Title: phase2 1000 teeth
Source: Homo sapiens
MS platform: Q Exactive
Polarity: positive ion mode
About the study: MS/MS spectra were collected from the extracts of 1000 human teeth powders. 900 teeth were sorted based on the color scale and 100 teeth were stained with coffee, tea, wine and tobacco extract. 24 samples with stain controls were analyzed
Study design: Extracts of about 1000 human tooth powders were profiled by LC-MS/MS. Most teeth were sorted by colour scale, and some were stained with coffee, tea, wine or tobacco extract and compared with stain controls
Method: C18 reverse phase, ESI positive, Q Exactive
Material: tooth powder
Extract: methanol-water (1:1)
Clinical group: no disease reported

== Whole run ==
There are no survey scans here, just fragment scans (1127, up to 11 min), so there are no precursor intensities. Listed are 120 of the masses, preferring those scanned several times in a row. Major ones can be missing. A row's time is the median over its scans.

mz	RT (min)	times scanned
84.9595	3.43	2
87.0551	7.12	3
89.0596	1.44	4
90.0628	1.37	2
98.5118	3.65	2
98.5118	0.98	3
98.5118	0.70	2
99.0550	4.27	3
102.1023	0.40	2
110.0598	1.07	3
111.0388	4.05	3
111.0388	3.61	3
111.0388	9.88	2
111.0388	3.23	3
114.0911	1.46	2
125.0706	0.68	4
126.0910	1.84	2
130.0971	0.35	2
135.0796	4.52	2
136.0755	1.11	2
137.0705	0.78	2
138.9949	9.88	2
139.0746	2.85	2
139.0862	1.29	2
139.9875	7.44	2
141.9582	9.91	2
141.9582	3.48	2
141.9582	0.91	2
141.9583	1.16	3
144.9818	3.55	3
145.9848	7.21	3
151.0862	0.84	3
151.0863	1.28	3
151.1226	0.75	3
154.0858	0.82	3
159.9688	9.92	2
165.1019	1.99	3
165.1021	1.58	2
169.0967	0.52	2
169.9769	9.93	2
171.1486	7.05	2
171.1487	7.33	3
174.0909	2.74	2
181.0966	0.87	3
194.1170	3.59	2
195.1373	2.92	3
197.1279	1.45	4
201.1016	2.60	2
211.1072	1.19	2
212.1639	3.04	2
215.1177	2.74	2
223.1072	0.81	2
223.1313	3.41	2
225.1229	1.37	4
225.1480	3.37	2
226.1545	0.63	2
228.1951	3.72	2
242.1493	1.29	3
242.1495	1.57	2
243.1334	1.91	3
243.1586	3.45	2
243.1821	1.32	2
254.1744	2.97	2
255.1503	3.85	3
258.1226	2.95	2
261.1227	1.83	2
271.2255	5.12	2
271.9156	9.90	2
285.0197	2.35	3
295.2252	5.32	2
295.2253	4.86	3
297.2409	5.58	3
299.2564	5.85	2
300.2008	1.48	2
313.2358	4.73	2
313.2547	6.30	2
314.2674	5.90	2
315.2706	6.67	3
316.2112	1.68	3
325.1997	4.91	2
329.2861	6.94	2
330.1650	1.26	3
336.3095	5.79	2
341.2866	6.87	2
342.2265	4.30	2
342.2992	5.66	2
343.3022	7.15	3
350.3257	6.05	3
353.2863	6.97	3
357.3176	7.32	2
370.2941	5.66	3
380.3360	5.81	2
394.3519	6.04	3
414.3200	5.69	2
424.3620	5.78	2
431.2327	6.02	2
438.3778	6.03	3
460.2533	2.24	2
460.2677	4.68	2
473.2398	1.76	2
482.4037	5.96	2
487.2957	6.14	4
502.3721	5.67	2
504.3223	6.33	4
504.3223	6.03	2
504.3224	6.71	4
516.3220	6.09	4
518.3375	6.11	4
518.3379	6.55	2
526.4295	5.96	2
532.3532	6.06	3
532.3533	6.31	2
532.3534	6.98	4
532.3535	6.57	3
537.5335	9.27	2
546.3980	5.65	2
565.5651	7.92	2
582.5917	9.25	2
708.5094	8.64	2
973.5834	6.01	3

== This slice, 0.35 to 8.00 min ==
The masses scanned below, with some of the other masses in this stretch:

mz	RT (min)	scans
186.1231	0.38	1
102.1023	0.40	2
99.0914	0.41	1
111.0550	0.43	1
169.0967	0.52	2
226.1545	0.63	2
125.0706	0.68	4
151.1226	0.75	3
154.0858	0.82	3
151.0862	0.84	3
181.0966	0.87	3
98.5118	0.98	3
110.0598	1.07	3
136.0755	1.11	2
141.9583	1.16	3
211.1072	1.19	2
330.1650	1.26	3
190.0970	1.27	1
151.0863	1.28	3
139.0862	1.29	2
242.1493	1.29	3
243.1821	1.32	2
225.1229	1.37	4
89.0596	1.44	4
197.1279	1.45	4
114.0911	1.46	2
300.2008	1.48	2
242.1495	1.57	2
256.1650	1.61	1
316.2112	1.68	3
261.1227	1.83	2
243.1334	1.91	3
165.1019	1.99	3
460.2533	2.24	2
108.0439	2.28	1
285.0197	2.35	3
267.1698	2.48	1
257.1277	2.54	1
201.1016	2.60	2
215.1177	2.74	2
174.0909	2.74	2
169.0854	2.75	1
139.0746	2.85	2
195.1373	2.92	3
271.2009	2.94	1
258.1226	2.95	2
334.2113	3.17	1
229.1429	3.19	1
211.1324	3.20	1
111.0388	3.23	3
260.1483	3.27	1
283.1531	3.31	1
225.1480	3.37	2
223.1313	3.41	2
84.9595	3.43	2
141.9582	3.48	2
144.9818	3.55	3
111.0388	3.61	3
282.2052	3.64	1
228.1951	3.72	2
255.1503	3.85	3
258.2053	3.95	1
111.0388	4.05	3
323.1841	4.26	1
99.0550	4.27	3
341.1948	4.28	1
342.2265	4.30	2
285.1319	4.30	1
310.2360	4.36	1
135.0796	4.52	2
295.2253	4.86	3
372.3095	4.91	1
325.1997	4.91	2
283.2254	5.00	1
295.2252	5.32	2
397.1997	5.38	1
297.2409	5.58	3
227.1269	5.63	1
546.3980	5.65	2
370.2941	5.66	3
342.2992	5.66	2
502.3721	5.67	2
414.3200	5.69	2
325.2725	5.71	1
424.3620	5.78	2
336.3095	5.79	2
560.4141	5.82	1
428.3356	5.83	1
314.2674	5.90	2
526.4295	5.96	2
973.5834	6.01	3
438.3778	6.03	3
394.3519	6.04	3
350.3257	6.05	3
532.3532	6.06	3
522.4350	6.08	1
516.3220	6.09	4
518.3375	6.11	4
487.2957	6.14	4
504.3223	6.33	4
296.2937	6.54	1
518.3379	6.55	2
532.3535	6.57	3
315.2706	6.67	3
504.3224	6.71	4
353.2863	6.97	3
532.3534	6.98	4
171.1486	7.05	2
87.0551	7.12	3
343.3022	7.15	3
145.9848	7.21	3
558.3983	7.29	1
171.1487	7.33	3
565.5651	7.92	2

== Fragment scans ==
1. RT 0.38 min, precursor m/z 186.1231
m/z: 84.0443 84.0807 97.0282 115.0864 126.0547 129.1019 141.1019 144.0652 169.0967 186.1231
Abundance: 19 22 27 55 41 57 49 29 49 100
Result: The ion is C8H16N3O2+.
Peak formulas, by exact mass:
- 84.0443 C4H6NO+
- 84.0807 C5H10N+
- 97.0282 C5H5O2+
- 115.0864 C5H11N2O+
- 126.0547 C6H8NO2+
- 129.1019 C6H13N2O+
- 141.1019 C7H13N2O+
- 169.0967 C8H13N2O2+
- 186.1231 precursor

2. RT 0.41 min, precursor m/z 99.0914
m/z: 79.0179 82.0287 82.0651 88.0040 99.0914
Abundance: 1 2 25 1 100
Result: The ion is C5H11N2+. May be an in-source fragment.
Peak formulas, by exact mass:
- 82.0651 C5H8N+
- 99.0914 precursor

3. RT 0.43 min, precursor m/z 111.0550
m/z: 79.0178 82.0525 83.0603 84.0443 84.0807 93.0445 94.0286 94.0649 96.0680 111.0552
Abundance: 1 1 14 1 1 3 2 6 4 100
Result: Likely formula C5H6N2O ([M+H]+, ion C5H7N2O+).
Chance of each structure for C5H6N2O [M+H]+:
- 2-amino-3-hydroxypyridine, Nc1ncccc1O: 0.07
- 3-Hydroxy-4-aminopyridine, Nc1ccncc1O: 0.06
- something else: 0.87
Peak formulas, by exact mass:
- 83.0603 C4H7N2+
- 84.0443 C4H6NO+
- 93.0445 C5H5N2+
- 94.0286 C5H4NO+
- 111.0552 precursor

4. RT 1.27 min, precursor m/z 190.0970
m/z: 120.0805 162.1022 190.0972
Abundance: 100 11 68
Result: Likely formula C10H11N3O ([M+H]+, ion C10H12N3O+).
Chance of each structure for C10H11N3O [M+H]+:
- 2-amino-4-benzyl-1,4-dihydroimidazol-5-one, NC1=NC(Cc2ccccc2)C(=O)N1: 0.13
- something else: 0.87
Peak formulas, by exact mass:
- 120.0805 C8H10N+
- 162.1022 C9H12N3+
- 190.0972 precursor

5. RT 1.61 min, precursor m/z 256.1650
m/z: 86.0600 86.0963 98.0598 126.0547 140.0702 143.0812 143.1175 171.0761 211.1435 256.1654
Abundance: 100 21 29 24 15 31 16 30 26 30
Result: The ion is C12H22N3O3+. Likely class: Carboxylic acids and derivatives.
Peak formulas, by exact mass:
- 86.0600 C4H8NO+
- 86.0963 C5H12N+
- 98.0598 C5H8NO+
- 126.0547 C6H8NO2+
- 140.0702 C7H10NO2+
- 143.0812 C6H11N2O2+
- 143.1175 C7H15N2O+
- 171.0761 C7H11N2O3+
- 211.1435 C11H19N2O2+
- 256.1654 precursor

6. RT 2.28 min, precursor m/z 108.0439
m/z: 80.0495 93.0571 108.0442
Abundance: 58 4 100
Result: The ion is C6H6NO+. May be an in-source fragment.
Peak formulas, by exact mass:
- 80.0495 C5H6N+
- 108.0442 precursor

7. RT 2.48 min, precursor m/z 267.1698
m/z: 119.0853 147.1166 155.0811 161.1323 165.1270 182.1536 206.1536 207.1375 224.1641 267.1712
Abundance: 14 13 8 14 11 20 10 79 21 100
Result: The ion is C14H23N2O3+. Likely class: Diazines.
Peak formulas, by exact mass:
- 119.0853 C9H11+
- 147.1166 C11H15+
- 155.0811 C7H11N2O2+
- 161.1323 C12H17+
- 165.1270 C11H17O+
- 182.1536 C11H20NO+
- 206.1536 C13H20NO+
- 207.1375 C13H19O2+
- 224.1641 C13H22NO2+
- 267.1712 precursor

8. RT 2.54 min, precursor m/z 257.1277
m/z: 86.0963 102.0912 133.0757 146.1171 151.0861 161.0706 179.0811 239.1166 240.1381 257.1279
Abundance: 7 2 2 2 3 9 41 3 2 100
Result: The ion is C15H17N2O2+.
Peak formulas, by exact mass:
- 86.0963 C5H12N+
- 102.0912 C5H12NO+
- 133.0757 C8H9N2+
- 151.0861 C8H11N2O+
- 161.0706 C9H9N2O+
- 179.0811 C9H11N2O2+
- 239.1166 C15H15N2O+
- 257.1279 precursor

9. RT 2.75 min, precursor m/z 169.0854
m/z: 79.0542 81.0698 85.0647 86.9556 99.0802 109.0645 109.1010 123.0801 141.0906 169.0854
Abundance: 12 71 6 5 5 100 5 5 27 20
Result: The ion is C9H13O3+.
Peak formulas, by exact mass:
- 79.0542 C6H7+
- 81.0698 C6H9+
- 85.0647 C5H9O+
- 99.0802 C6H11O+
- 109.0645 C7H9O+
- 123.0801 C8H11O+
- 141.0906 C8H13O2+
- 169.0854 precursor

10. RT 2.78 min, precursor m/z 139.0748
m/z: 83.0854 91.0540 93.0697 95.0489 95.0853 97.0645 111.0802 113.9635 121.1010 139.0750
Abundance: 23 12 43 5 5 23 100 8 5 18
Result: The ion is C8H11O2+.
Peak formulas, by exact mass:
- 83.0854 C6H11+
- 91.0540 C7H7+
- 93.0697 C7H9+
- 95.0489 C6H7O+
- 95.0853 C7H11+
- 97.0645 C6H9O+
- 111.0802 C7H11O+
- 139.0750 precursor

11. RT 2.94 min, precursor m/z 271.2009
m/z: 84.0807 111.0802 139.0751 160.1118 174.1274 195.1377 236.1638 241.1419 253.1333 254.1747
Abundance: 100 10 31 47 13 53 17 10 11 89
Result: The ion is C14H27N2O3+.
Peak formulas, by exact mass:
- 84.0807 C5H10N+
- 111.0802 C7H11O+
- 139.0751 C8H11O2+
- 160.1118 C11H14N+
- 174.1274 C12H16N+
- 195.1377 C12H19O2+
- 236.1638 C14H22NO2+
- 254.1747 C14H24NO3+

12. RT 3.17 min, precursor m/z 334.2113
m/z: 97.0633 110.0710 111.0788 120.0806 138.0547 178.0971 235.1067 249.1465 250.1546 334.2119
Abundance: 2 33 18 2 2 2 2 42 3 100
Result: Ion C18H28N3O3+; neutral C18H27N3O3, RDBE 7; structure open.
Peak formulas, by exact mass:
- 110.0710 C5H8N3+
- 120.0806 C8H10N+
- 138.0547 C7H8NO2+
- 178.0971 C9H12N3O+
- 235.1067 C12H15N2O3+
- 249.1465 C13H19N3O2+•
- 250.1546 C13H20N3O2+
- 334.2119 precursor

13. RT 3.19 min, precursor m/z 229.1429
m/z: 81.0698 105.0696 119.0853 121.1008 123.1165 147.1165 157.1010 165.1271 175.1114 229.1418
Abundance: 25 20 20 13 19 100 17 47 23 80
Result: [M+H]+ of C12H20O4. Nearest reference: FA 12:2;O2; the fit is partial. (fatty acid).
Peak formulas, by exact mass:
- 81.0698 C6H9+
- 105.0696 C8H9+
- 119.0853 C9H11+
- 121.1008 C9H13+
- 123.1165 C9H15+
- 147.1165 C11H15+
- 157.1010 C12H13+
- 165.1271 C11H17O+
- 175.1114 C12H15O+
- 229.1418 precursor

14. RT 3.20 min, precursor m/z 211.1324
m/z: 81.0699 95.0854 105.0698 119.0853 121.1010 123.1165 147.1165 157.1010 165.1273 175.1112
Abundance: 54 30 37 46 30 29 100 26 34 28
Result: Comes out with scan 13, and together they fit one molecule, C12H20O4, as [M+H]+ there and [M+H-H2O]+ here. The ion is then C12H19O3+.
Peak formulas, by exact mass:
- 81.0699 C6H9+
- 95.0854 C7H11+
- 105.0698 C8H9+
- 119.0853 C9H11+
- 121.1010 C9H13+
- 123.1165 C9H15+
- 147.1165 C11H15+
- 157.1010 C12H13+
- 165.1273 C11H17O+
- 175.1112 C12H15O+

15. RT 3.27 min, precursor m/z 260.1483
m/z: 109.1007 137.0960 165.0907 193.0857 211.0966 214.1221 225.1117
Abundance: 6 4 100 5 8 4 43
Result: The ion is C12H22NO5+.
Peak formulas, by exact mass:
- 109.1007 C8H13+
- 137.0960 C9H13O+
- 165.0907 C10H13O2+
- 193.0857 C11H13O3+
- 211.0966 C11H15O4+
- 225.1117 C12H17O4+

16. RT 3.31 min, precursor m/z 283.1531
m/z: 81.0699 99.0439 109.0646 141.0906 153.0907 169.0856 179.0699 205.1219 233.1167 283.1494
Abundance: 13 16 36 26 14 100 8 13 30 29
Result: The ion is C15H23O5+.
Peak formulas, by exact mass:
- 81.0699 C6H9+
- 99.0439 C5H7O2+
- 109.0646 C7H9O+
- 141.0906 C8H13O2+
- 153.0907 C9H13O2+
- 169.0856 C9H13O3+
- 179.0699 C10H11O3+
- 205.1219 C13H17O2+
- 233.1167 C14H17O3+

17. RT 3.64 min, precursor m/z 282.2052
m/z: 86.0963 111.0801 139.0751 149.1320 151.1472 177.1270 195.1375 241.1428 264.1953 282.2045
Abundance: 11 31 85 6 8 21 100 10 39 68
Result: Likely formula C16H27NO3 ([M+H]+, ion C16H28NO3+).
Peak formulas, by exact mass:
- 86.0963 C5H12N+
- 111.0801 C7H11O+
- 139.0751 C8H11O2+
- 149.1320 C11H17+
- 151.1472 C11H19+
- 177.1270 C12H17O+
- 195.1375 C12H19O2+
- 264.1953 C16H26NO2+
- 282.2045 precursor

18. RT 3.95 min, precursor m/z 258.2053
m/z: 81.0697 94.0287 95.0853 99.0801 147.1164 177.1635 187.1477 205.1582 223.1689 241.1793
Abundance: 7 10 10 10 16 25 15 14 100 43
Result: The ion is C14H28NO3+.
Peak formulas, by exact mass:
- 81.0697 C6H9+
- 95.0853 C7H11+
- 99.0801 C6H11O+
- 147.1164 C11H15+
- 177.1635 C13H21+
- 187.1477 C14H19+
- 205.1582 C14H21O+
- 223.1689 C14H23O2+
- 241.1793 C14H25O3+

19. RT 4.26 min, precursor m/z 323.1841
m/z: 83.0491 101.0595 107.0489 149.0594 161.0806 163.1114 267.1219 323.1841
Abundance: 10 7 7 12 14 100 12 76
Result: Best ion formula, uncertain: C18H27O5+.
Peak formulas, by exact mass:
- 83.0491 C5H7O+
- 101.0595 C5H9O2+
- 107.0489 C7H7O+
- 149.0594 C9H9O2+
- 161.0806 C7H13O4+
- 163.1114 C11H15O+
- 267.1219 C14H19O5+
- 323.1841 precursor

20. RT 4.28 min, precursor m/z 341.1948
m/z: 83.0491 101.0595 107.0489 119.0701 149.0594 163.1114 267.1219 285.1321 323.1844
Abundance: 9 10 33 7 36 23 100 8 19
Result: The ion is C18H29O6+. Likely class: Benzene and substituted derivatives.
Peak formulas, by exact mass:
- 83.0491 C5H7O+
- 101.0595 C5H9O2+
- 107.0489 C7H7O+
- 119.0701 C5H11O3+
- 149.0594 C9H9O2+
- 163.1114 C11H15O+
- 267.1219 C14H19O5+
- 285.1321 C14H21O6+
- 323.1844 C18H27O5+

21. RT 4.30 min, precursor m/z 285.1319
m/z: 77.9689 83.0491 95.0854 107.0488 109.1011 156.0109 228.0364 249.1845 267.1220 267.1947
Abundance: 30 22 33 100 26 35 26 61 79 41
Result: Likely formula C14H20O6 ([M+H]+, ion C14H21O6+).
Chance of each structure for C14H20O6 [M+H]+:
- O=C(CCc1ccc(O)cc1)OCC(CO)(CO)CO (in silico): 0.13
- something else: 0.87
Peak formulas, by exact mass:
- 83.0491 C5H7O+
- 95.0854 C7H11+
- 107.0488 C7H7O+
- 109.1011 C8H13+
- 267.1220 C14H19O5+

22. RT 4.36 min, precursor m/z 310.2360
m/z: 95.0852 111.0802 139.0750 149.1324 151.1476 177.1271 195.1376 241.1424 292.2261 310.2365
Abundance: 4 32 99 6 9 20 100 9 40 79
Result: The ion is C18H32NO3+.
Peak formulas, by exact mass:
- 95.0852 C7H11+
- 111.0802 C7H11O+
- 139.0750 C8H11O2+
- 149.1324 C11H17+
- 151.1476 C11H19+
- 177.1271 C12H17O+
- 195.1376 C12H19O2+
- 292.2261 C18H30NO2+
- 310.2365 precursor

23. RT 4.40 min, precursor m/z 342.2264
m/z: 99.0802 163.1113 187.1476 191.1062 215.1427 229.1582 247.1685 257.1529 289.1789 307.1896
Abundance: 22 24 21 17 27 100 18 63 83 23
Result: Likely formula C18H28O5 ([M+NH4]+, ion C18H32NO5+).
Chance of each structure for C18H28O5 [M+NH4]+:
- CC=C(C)C1CC=C(C)C(O)CC(=O)CC(OC)C(C)C(=O)O1: 0.12
- something else: 0.88
Peak formulas, by exact mass:
- 99.0802 C6H11O+
- 163.1113 C11H15O+
- 187.1476 C14H19+
- 215.1427 C15H19O+
- 229.1582 C16H21O+
- 247.1685 C16H23O2+
- 257.1529 C17H21O2+
- 289.1789 C18H25O3+
- 307.1896 C18H27O4+

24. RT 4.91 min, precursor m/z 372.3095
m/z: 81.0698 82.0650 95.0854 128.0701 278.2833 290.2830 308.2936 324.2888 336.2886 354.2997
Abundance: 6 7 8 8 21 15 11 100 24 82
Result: The ion is C21H42NO4+.
Peak formulas, by exact mass:
- 81.0698 C6H9+
- 82.0650 C5H8N+
- 95.0854 C7H11+
- 128.0701 C6H10NO2+
- 278.2833 C19H36N+
- 290.2830 C20H36N+
- 308.2936 C20H38NO+
- 324.2888 C20H38NO2+
- 336.2886 C21H38NO2+
- 354.2997 C21H40NO3+

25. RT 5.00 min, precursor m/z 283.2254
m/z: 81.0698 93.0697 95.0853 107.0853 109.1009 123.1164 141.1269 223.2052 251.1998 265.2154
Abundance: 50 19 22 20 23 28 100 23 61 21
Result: The ion is C17H31O3+.
Peak formulas, by exact mass:
- 81.0698 C6H9+
- 93.0697 C7H9+
- 95.0853 C7H11+
- 107.0853 C8H11+
- 109.1009 C8H13+
- 123.1164 C9H15+
- 141.1269 C9H17O+
- 223.2052 C15H27O+
- 251.1998 C16H27O2+
- 265.2154 C17H29O2+

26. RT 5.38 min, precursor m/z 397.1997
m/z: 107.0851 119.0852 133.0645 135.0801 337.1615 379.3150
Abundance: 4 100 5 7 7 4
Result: The ion is C24H29O5+.
Chance of each structure for C24H30O6 [M+H-H2O]+:
- Dimethyldibenzylidene sorbitol, Cc1ccc(C2OC3COC(c4ccc(C)c(C)c4)OC3C(C(O)CO)O2)cc1C: 0.21
- Cc1ccc(C)c(C2OC3COC(c4cc(C)ccc4C)OC3C(C(O)CO)O2)c1: 0.07
- something else: 0.72
Peak formulas, by exact mass:
- 107.0851 C8H11+
- 119.0852 C9H11+
- 133.0645 C9H9O+
- 135.0801 C9H11O+

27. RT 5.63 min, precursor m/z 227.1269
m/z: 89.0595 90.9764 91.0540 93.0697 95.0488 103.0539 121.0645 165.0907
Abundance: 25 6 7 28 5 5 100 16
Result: The ion is C12H19O4+. Likely class: Phenol ethers.
Peak formulas, by exact mass:
- 89.0595 C4H9O2+
- 91.0540 C7H7+
- 93.0697 C7H9+
- 95.0488 C6H7O+
- 103.0539 C8H7+
- 121.0645 C8H9O+
- 165.0907 C10H13O2+

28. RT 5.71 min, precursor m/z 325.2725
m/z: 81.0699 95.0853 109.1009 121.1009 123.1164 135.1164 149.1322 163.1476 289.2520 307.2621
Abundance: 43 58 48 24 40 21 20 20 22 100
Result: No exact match. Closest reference: FA 20:2 ([M+H]+ 309.2788), shifted by +15.9949 (+O). That gives C20H36O3 ([M+H]+). Suggests an extra oxygen (hydroxylated or oxidized form). Treat the relationship as a lead only.
Peak formulas, by exact mass:
- 81.0699 C6H9+
- 95.0853 C7H11+
- 109.1009 C8H13+
- 121.1009 C9H13+
- 123.1164 C9H15+
- 135.1164 C10H15+
- 149.1322 C11H17+
- 163.1476 C12H19+
- 289.2520 C20H33O+
- 307.2621 C20H35O2+

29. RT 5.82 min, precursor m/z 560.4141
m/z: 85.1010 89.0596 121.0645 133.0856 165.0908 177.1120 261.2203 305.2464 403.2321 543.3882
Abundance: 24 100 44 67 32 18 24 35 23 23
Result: Likely formula C30H54O8 ([M+NH4]+, ion C30H58NO8+).
Peak formulas, by exact mass:
- 85.1010 C6H13+
- 121.0645 C8H9O+
- 165.0908 C10H13O2+
- 261.2203 C18H29O+
- 305.2464 C20H33O2+
- 403.2321 C20H35O8+
- 543.3882 C30H55O8+

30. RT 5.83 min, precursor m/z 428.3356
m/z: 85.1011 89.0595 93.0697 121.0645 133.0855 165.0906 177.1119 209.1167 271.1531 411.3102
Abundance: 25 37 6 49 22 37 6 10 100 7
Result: Likely formula C24H42O5 ([M+NH4]+, ion C24H46NO5+).
Peak formulas, by exact mass:
- 85.1011 C6H13+
- 93.0697 C7H9+
- 121.0645 C8H9O+
- 165.0906 C10H13O2+
- 209.1167 C12H17O3+
- 271.1531 C14H23O5+
- 411.3102 C24H43O5+

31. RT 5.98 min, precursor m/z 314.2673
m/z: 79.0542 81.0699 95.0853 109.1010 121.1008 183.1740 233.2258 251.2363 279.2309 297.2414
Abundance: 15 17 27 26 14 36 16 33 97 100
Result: The ion is C18H36NO3+.
Peak formulas, by exact mass:
- 79.0542 C6H7+
- 81.0699 C6H9+
- 95.0853 C7H11+
- 109.1010 C8H13+
- 121.1008 C9H13+
- 183.1740 C12H23O+
- 233.2258 C17H29+
- 251.2363 C17H31O+
- 279.2309 C18H31O2+
- 297.2414 C18H33O3+

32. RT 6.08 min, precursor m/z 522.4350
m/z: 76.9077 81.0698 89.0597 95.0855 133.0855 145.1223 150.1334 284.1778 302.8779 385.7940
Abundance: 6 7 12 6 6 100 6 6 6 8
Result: Likely formula C28H56O7 ([M+NH4]+, ion C28H60NO7+).
Peak formulas, by exact mass:
- 81.0698 C6H9+
- 95.0855 C7H11+
- 145.1223 C8H17O2+

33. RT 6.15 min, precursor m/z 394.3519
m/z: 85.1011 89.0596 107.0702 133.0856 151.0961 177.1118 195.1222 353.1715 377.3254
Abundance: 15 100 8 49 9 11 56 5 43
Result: Likely formula C21H44O5 ([M+NH4]+, ion C21H48NO5+). Likely class: Organooxygen compounds.
Chance of each structure for C21H44O5 [M+NH4]+:
- 2-[2-[2-(2-tridecoxyethoxy)ethoxy]ethoxy]ethanol, CCCCCCCCCCCCCOCCOCCOCCOCCO: 0.13
- 2-[2-[2-(2-tridecan-7-yloxyethoxy)ethoxy]ethoxy]ethanol, CCCCCCC(CCCCCC)OCCOCCOCCOCCO: 0.06
- CCCCCCCCCCCC(C)OCCOCCOCCOCCO (in silico): 0.04
- something else: 0.77
Peak formulas, by exact mass:
- 85.1011 C6H13+
- 107.0702 C4H11O3+
- 151.0961 C6H15O4+
- 195.1222 C8H19O5+
- 377.3254 C21H45O5+

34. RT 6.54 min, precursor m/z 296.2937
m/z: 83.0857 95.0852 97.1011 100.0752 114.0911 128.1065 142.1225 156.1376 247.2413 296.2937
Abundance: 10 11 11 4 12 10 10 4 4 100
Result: The ion is C19H38NO+.
Peak formulas, by exact mass:
- 83.0857 C6H11+
- 95.0852 C7H11+
- 97.1011 C7H13+
- 100.0752 C5H10NO+
- 114.0911 C6H12NO+
- 128.1065 C7H14NO+
- 142.1225 C8H16NO+
- 156.1376 C9H18NO+
- 247.2413 C18H31+
- 296.2937 precursor

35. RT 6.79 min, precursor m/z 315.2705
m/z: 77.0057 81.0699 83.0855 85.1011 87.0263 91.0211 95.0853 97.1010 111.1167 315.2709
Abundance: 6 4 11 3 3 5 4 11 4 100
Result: Likely formula C19H38OS ([M+H]+, ion C19H39OS+).
Peak formulas, by exact mass:
- 77.0057 C2H5OS+
- 81.0699 C6H9+
- 83.0855 C6H11+
- 85.1011 C6H13+
- 87.0263 C4H7S+
- 91.0211 C3H7OS+
- 95.0853 C7H11+
- 97.1010 C7H13+
- 111.1167 C8H15+
- 315.2709 precursor

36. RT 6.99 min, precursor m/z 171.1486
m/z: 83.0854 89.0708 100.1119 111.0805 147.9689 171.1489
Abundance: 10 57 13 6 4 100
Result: Likely formula C9H18N2O ([M+H]+, ion C9H19N2O+).
Chance of each structure for C9H18N2O [M+H]+:
- 1-Cyclohexyl-3-ethylurea, CCNC(=O)NC1CCCCC1: 0.23
- 2-amino-N-cyclohexylpropanamide, CC(N)C(=O)NC1CCCCC1: 0.07
- something else: 0.70
Peak formulas, by exact mass:
- 83.0854 C6H11+
- 89.0708 C3H9N2O+
- 100.1119 C6H14N+
- 111.0805 C7H11O+
- 171.1489 precursor

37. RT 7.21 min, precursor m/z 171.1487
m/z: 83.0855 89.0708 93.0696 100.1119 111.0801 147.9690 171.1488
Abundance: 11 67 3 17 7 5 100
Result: Likely formula C9H18N2O ([M+H]+, ion C9H19N2O+).
Chance of each structure for C9H18N2O [M+H]+:
- 1-Cyclohexyl-3-ethylurea, CCNC(=O)NC1CCCCC1: 0.23
- 2-amino-N-cyclohexylpropanamide, CC(N)C(=O)NC1CCCCC1: 0.07
- something else: 0.70
Peak formulas, by exact mass:
- 83.0855 C6H11+
- 89.0708 C3H9N2O+
- 93.0696 C7H9+
- 100.1119 C6H14N+
- 111.0801 C7H11O+
- 171.1488 precursor

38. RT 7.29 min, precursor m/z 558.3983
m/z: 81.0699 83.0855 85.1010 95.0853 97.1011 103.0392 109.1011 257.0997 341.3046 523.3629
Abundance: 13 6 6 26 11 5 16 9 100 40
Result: Best ion formula, uncertain: C30H56NO8+.
Peak formulas, by exact mass:
- 81.0699 C6H9+
- 83.0855 C6H11+
- 85.1010 C6H13+
- 95.0853 C7H11+
- 97.1011 C7H13+
- 103.0392 C4H7O3+
- 109.1011 C8H13+
- 341.3046 C21H41O3+
- 523.3629 C30H51O7+

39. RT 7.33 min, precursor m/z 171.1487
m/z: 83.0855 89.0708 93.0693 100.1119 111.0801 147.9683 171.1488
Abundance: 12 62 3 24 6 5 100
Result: Likely formula C9H18N2O ([M+H]+, ion C9H19N2O+).
Chance of each structure for C9H18N2O [M+H]+:
- 1-Cyclohexyl-3-ethylurea, CCNC(=O)NC1CCCCC1: 0.24
- 2-amino-N-cyclohexylpropanamide, CC(N)C(=O)NC1CCCCC1: 0.07
- something else: 0.69
Peak formulas, by exact mass:
- 83.0855 C6H11+
- 89.0708 C3H9N2O+
- 93.0693 C7H9+
- 100.1119 C6H14N+
- 111.0801 C7H11O+
- 171.1488 precursor

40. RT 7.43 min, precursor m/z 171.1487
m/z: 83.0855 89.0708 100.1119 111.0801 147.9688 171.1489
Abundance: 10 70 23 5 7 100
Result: Likely formula C9H18N2O ([M+H]+, ion C9H19N2O+).
Chance of each structure for C9H18N2O [M+H]+:
- 1-Cyclohexyl-3-ethylurea, CCNC(=O)NC1CCCCC1: 0.24
- 2-amino-N-cyclohexylpropanamide, CC(N)C(=O)NC1CCCCC1: 0.07
- something else: 0.69
Peak formulas, by exact mass:
- 83.0855 C6H11+
- 89.0708 C3H9N2O+
- 100.1119 C6H14N+
- 111.0801 C7H11O+
- 171.1489 precursor

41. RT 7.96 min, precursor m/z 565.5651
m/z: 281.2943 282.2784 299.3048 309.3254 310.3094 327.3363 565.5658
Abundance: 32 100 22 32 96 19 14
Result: The ion is C36H73N2O2+. Likely class: Fatty Acyls.
Peak formulas, by exact mass:
- 281.2943 C18H37N2+
- 282.2784 C18H36NO+
- 299.3048 C18H39N2O+
- 309.3254 C20H41N2+
- 310.3094 C20H40NO+
- 327.3363 C20H43N2O+
- 565.5658 precursor

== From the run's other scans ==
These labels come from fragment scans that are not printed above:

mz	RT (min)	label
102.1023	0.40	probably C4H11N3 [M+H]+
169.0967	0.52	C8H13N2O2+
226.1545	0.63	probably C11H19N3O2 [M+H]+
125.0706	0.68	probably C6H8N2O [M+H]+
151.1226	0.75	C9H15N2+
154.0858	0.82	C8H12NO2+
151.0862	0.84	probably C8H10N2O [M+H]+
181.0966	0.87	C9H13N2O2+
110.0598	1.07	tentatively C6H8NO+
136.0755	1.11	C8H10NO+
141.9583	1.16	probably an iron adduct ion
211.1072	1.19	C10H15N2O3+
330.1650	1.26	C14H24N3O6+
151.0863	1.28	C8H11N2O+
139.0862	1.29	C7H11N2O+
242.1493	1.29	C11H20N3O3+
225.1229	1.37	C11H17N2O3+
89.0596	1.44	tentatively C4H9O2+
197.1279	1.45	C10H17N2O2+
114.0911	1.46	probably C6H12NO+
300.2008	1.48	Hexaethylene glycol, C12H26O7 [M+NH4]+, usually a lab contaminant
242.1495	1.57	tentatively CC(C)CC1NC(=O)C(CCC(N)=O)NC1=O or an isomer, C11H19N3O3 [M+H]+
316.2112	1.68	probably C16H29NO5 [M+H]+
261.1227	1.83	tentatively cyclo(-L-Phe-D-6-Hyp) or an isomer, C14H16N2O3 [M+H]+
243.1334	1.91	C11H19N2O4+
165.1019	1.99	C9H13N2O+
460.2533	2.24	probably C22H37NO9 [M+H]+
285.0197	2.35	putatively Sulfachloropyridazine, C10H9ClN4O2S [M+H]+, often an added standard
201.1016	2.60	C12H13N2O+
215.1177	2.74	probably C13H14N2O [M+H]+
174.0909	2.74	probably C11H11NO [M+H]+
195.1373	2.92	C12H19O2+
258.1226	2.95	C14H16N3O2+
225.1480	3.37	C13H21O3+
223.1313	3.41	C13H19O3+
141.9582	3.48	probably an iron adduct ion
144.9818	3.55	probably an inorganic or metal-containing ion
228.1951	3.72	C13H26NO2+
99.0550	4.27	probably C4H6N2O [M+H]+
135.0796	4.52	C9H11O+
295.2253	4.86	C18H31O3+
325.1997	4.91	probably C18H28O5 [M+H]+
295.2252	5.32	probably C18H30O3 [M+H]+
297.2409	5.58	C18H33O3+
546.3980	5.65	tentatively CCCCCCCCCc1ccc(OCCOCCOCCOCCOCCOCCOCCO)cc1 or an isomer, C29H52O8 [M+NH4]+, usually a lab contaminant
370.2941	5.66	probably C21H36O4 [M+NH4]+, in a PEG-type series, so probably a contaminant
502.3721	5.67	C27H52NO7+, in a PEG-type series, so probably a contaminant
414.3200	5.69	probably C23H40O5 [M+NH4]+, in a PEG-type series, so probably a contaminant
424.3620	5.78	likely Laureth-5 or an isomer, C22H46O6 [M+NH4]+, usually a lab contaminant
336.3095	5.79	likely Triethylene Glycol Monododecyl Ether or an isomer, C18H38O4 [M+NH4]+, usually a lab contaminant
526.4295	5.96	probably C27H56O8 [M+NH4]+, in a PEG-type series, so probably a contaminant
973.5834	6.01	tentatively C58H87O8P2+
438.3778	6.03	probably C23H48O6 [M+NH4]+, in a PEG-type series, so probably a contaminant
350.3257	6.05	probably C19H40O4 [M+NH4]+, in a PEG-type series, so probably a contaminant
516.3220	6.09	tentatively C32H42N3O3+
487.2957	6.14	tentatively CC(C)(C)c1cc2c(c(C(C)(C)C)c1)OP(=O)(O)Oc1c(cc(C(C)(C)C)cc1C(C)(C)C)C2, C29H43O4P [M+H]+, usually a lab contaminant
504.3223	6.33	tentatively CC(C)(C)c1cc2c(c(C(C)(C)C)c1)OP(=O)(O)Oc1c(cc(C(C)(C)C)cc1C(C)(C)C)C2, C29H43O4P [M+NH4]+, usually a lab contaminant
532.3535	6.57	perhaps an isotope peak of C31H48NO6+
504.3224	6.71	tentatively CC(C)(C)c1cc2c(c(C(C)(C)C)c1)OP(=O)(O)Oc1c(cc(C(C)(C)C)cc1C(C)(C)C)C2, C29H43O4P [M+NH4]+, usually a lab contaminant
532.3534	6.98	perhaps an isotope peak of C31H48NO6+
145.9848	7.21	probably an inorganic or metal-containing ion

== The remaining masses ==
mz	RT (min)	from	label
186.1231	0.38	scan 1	C8H16N3O2+
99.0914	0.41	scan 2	C5H11N2+
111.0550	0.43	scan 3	probably C5H6N2O [M+H]+
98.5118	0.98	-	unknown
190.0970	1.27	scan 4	probably C10H11N3O [M+H]+
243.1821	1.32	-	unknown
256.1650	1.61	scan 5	C12H22N3O3+
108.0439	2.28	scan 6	C6H6NO+
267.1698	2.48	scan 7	C14H23N2O3+
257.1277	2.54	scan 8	C15H17N2O2+
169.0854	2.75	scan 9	C9H13O3+
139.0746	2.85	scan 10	C8H11O2+
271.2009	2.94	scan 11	C14H27N2O3+
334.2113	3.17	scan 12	C18H28N3O3+
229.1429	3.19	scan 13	tentatively FA 12:2;O2 or an isomer, C12H20O4 [M+H]+
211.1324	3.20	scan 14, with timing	probably [M+H-H2O]+ of the molecule that gives 229.1429 (tentatively FA 12:2;O2 or an isomer)
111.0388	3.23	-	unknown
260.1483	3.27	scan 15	C12H22NO5+
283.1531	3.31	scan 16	C15H23O5+
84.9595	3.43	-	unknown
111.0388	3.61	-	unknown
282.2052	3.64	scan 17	probably C16H27NO3 [M+H]+
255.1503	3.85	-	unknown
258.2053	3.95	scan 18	C14H28NO3+
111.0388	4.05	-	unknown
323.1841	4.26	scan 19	tentatively C18H27O5+
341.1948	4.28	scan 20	C18H29O6+
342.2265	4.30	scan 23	probably C18H28O5 [M+NH4]+
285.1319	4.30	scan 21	probably C14H20O6 [M+H]+
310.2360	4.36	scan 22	C18H32NO3+
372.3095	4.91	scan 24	C21H42NO4+
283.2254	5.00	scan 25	C17H31O3+
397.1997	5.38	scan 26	C24H29O5+
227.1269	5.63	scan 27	C12H19O4+
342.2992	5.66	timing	probably [M+NH4]+ of the molecule that gives 325.2725 (C20H36O3)
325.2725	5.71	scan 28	probably C20H36O3 [M+H]+
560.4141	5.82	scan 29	probably C30H54O8 [M+NH4]+
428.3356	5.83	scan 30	probably C24H42O5 [M+NH4]+
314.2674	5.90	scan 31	C18H36NO3+
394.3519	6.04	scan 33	probably C21H44O5 [M+NH4]+, in a PEG-type series, so probably a contaminant
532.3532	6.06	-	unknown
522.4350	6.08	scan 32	probably C28H56O7 [M+NH4]+
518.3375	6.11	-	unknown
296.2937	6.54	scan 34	C19H38NO+
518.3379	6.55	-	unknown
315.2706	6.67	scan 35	probably C19H38OS [M+H]+
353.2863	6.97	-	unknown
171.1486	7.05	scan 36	probably C9H18N2O [M+H]+
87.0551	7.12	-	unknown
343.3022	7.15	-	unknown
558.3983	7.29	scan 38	tentatively C30H56NO8+
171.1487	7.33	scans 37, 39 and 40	probably C9H18N2O [M+H]+
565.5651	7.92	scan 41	C36H73N2O2+

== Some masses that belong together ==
- At 3.19 min, 2 masses probably come from one molecule, tentatively FA 12:2;O2 or an isomer (C12H20O4): 229.1429 [M+H]+ and 211.1324 [M+H-H2O]+.
- At 5.71 min, 2 masses probably come from one molecule, C20H36O3: 325.2725 [M+H]+ and 342.2992 [M+NH4]+.